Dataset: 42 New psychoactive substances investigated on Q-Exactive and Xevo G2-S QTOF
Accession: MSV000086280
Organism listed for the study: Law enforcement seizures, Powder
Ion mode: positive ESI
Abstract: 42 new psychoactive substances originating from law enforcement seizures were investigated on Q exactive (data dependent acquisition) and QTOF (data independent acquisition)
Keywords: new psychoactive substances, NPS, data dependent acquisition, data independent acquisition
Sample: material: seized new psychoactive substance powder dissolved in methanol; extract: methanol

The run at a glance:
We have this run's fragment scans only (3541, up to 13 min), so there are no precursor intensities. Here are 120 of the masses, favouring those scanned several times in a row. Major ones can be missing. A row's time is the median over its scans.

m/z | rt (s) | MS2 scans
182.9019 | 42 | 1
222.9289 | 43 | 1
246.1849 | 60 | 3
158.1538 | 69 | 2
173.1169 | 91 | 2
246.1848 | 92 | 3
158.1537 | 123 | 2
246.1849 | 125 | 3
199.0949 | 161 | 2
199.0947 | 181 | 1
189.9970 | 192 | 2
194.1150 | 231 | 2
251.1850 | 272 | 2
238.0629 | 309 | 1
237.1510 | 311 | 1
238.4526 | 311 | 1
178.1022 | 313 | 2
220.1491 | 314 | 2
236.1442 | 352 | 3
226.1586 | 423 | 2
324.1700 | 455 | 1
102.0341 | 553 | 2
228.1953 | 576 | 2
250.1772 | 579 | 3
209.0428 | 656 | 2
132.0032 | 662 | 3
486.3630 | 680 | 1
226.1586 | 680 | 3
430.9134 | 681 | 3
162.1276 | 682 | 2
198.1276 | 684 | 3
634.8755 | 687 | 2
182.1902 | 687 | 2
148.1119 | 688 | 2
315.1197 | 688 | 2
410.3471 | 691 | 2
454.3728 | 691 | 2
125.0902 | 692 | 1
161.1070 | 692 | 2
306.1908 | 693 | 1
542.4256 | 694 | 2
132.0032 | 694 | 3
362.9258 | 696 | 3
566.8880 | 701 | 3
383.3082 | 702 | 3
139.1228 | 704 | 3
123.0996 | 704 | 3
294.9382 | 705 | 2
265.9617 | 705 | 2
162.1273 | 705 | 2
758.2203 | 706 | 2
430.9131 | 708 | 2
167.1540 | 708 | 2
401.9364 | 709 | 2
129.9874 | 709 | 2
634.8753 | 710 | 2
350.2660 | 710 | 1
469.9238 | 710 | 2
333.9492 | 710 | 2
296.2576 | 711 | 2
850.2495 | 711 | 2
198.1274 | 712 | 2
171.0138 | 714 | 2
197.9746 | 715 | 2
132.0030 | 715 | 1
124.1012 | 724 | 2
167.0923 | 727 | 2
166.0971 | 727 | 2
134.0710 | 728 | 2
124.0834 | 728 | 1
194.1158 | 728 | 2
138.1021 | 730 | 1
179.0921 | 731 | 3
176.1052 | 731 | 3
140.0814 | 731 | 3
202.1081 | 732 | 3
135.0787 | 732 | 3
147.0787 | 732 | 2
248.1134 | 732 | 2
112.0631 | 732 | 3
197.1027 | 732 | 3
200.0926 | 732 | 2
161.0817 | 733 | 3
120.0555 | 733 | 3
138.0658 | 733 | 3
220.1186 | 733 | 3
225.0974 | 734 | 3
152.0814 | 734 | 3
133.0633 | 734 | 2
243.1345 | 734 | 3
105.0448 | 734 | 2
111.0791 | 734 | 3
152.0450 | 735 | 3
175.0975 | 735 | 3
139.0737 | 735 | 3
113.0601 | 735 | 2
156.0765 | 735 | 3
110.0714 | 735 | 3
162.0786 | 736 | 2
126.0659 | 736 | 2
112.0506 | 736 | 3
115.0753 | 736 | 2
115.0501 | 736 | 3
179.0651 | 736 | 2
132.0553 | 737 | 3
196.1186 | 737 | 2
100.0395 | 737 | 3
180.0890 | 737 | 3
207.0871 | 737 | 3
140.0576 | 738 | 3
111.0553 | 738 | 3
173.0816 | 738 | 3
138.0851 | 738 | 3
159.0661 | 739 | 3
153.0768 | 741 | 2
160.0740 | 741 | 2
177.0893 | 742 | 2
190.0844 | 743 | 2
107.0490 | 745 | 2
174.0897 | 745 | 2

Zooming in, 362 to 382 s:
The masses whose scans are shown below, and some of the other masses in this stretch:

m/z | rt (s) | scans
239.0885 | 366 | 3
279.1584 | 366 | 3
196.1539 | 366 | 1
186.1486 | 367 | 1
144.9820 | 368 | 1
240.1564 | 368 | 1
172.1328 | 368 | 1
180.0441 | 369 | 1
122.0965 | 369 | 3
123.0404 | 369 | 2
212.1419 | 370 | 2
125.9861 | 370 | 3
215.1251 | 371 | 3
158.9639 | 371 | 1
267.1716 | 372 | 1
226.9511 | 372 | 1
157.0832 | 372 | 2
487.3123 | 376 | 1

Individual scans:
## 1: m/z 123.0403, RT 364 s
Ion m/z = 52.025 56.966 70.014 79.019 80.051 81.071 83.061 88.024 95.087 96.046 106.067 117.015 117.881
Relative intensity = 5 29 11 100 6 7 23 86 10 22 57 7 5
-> No formula scored well. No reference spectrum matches.

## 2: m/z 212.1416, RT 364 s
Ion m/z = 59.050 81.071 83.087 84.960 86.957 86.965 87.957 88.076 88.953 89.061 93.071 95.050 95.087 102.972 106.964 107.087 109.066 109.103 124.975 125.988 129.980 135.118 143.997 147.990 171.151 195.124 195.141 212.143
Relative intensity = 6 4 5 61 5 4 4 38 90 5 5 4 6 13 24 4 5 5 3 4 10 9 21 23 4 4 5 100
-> Tentative composition C13H19NNa+. This ion alone may not settle the call. Much of the strong signal is not assigned to this ion.

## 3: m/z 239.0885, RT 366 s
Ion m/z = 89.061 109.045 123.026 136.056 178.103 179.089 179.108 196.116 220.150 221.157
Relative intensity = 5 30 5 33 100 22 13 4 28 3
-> Tentative composition C10H16NaO5+. This ion alone may not settle the call. Much of the strong signal is not assigned to this ion.

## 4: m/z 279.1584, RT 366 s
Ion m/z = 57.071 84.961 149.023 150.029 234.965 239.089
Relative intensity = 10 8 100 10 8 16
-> Likely formula C16H22O4 ([M+H]+, ion C16H23O4+). Likely class: Benzene and substituted derivatives. This scan alone may not settle the call.
Possible structures for C16H22O4 [M+H]+ (probability):
- Dibutyl phthalate, CCCCOC(=O)c1ccccc1C(=O)OCCCC, p=0.42
- Diisobutyl phthalate, CC(C)COC(=O)c1ccccc1C(=O)OCC(C)C, p=0.08
- something else, p=0.50
Peak formulas, by exact mass:
- m/z 57.071 C4H9+
- m/z 149.023 C8H5O3+

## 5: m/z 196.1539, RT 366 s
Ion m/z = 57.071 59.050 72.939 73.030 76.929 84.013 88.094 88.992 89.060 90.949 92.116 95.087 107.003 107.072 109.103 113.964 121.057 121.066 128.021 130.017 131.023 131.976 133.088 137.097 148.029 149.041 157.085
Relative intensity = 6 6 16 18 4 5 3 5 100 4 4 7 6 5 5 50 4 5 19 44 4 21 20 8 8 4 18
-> Likely formula C8H18O4 ([M+NH4]+, ion C8H22NO4+). Much of the strong signal is not assigned to this ion.

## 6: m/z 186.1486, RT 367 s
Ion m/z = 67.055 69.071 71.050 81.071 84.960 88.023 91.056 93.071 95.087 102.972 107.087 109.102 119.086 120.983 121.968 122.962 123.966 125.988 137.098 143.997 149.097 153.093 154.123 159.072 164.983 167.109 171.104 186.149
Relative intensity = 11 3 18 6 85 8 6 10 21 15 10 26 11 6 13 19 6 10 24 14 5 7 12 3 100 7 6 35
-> Composition C10H20NO2+; not identified further. Much of the strong signal is not assigned to this ion.

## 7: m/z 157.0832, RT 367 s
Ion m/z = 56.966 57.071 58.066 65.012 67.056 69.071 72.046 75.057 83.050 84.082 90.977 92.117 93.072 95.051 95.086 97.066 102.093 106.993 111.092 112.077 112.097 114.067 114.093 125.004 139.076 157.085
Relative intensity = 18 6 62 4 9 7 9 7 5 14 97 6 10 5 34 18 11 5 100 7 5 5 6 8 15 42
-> Fragments with one fitting formula: 57.071 C4H9+. No formula scored well. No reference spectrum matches.

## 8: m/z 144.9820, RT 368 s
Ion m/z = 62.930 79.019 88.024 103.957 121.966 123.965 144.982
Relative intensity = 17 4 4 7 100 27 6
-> Likely inorganic or metal-containing ion.

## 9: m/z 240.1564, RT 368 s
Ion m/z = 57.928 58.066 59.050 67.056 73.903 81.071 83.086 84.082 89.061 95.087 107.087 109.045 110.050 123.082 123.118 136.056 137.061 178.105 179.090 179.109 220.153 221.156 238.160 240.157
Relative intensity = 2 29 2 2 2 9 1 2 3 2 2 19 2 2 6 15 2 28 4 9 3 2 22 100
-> Neutral losses: HF to 220.153. Fragments with one fitting formula: 123.118 C9H15+, 107.087 C8H11+, 95.087 C7H11+, 89.061 C4H9O2+, 84.082 C5H10N+, 81.071 C6H9+, 67.056 C5H7+, 59.050 C3H7O+, 58.066 C3H8N+. No formula scored well. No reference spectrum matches.

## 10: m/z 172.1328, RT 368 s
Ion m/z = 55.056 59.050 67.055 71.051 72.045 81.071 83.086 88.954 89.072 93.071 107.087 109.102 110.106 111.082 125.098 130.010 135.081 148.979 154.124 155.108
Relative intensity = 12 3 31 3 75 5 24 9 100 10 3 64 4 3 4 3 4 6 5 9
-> Composition C9H18NO2+; not identified further.
Peak formulas, by exact mass:
- m/z 55.056 C4H7+
- m/z 67.055 C5H7+
- m/z 72.045 C3H6NO+
- m/z 81.071 C6H9+ loss of C3H9NO2
- m/z 83.086 C6H11+ loss of C3H7NO2
- m/z 93.071 C7H9+
- m/z 109.102 C8H13+ loss of CH5NO2
- m/z 154.124 C9H16NO+ loss of H2O
- m/z 155.108 C9H15O2+ loss of NH3

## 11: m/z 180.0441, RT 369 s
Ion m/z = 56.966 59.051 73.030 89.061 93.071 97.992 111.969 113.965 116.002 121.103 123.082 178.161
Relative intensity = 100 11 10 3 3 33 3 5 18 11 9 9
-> Probably not a sample metabolite as such: calcium adduct ion, CaC6H10N3O+.

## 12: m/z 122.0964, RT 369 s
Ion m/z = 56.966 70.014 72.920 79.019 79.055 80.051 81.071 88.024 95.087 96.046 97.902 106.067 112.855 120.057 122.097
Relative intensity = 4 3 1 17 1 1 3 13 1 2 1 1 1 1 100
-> Composition C8H12N+; not identified further. This scan alone may not settle the call.

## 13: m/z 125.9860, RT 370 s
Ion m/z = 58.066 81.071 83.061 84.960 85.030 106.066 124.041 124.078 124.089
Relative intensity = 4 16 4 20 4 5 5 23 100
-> No formula scored well. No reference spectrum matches.

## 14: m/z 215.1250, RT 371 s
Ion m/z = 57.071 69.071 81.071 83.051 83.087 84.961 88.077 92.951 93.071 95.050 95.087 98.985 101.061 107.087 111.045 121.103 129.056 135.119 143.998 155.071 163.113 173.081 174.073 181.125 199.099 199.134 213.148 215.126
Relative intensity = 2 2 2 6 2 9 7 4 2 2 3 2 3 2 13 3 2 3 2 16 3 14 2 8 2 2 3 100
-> Fragments with one fitting formula: 57.071 C4H9+. No formula scored well. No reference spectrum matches.

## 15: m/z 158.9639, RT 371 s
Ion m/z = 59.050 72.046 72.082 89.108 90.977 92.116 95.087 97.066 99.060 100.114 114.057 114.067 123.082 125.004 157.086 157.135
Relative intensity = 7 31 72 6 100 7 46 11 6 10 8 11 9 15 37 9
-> No formula scored well. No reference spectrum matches.

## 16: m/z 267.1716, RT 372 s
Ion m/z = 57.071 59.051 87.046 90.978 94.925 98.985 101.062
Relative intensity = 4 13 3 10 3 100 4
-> Tentatively Tributyl phosphate, CCCCOP(=O)(OCCCC)OCCCC (C12H27O4P, [M+H]+). Likely class: Organic phosphoric acids and derivatives.
Possible structures for C12H27O4P [M+H]+ (probability):
- Tributyl phosphate, CCCCOP(=O)(OCCCC)OCCCC, p=0.62
- Triisobutyl phosphate, CC(C)COP(=O)(OCC(C)C)OCC(C)C, p=0.06
- something else, p=0.32
Peak formulas, by exact mass:
- m/z 57.071 C4H9+
- m/z 59.051 C3H7O+
- m/z 98.985 H4O4P+

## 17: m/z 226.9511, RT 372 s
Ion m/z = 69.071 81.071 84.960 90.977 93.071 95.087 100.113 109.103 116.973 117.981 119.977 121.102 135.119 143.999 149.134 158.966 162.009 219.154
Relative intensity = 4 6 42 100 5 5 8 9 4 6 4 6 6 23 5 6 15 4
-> Likely salt cluster ion.

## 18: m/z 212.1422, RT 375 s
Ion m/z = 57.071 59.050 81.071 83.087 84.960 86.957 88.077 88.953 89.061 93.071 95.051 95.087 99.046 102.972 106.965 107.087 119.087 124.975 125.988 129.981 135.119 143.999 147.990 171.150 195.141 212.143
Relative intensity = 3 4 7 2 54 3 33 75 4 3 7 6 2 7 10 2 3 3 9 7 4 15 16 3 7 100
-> Tentative composition C13H19NNa+. This ion alone may not settle the call. Much of the strong signal is not assigned to this ion.

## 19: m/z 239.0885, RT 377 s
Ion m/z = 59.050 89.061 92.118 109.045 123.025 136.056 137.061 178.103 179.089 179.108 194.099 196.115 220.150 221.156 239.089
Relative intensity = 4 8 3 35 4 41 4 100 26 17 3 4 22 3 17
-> Composition C10H16NaO5+; not identified further. This ion alone may not settle the call. Much of the strong signal is not assigned to this ion.

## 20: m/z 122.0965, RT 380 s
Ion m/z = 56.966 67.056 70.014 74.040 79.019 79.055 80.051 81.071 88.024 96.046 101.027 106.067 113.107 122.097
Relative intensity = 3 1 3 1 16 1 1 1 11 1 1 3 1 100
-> Likely formula C8H11N ([M+H]+, ion C8H12N+).

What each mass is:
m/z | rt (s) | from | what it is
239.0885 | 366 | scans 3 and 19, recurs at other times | tentatively C10H16NaO5+ (the spectrum may be mixed) (perhaps background, or a peak's tail)
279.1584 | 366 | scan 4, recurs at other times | probably C16H22O4 [M+H]+ (perhaps background, or a peak's tail)
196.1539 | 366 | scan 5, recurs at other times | probably C8H18O4 [M+NH4]+ (the spectrum may be mixed) (perhaps background, or a peak's tail)
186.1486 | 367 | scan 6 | probably C10H20NO2+ (the spectrum may be mixed)
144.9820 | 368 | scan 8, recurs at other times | probably an inorganic or metal-containing ion (perhaps background, or a peak's tail)
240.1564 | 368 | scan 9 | unknown
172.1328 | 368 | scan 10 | C9H18NO2+
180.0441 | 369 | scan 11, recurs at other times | probably a calcium adduct ion (perhaps background, or a peak's tail)
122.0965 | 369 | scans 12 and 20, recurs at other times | probably C8H11N [M+H]+ (perhaps background, or a peak's tail)
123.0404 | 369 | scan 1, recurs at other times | unknown (perhaps background, or a peak's tail)
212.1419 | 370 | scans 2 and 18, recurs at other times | tentatively C13H19NNa+ (the spectrum may be mixed) (perhaps background, or a peak's tail)
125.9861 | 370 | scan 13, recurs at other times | unknown (perhaps background, or a peak's tail)
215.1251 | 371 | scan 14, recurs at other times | unknown (perhaps background, or a peak's tail)
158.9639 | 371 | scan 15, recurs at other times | unknown (perhaps background, or a peak's tail)
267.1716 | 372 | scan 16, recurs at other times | tentatively Tributyl phosphate, C12H27O4P [M+H]+, usually a lab contaminant (perhaps background, or a peak's tail)
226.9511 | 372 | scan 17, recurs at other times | probably a salt cluster ion (perhaps background, or a peak's tail)
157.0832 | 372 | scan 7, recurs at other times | unknown (perhaps background, or a peak's tail)
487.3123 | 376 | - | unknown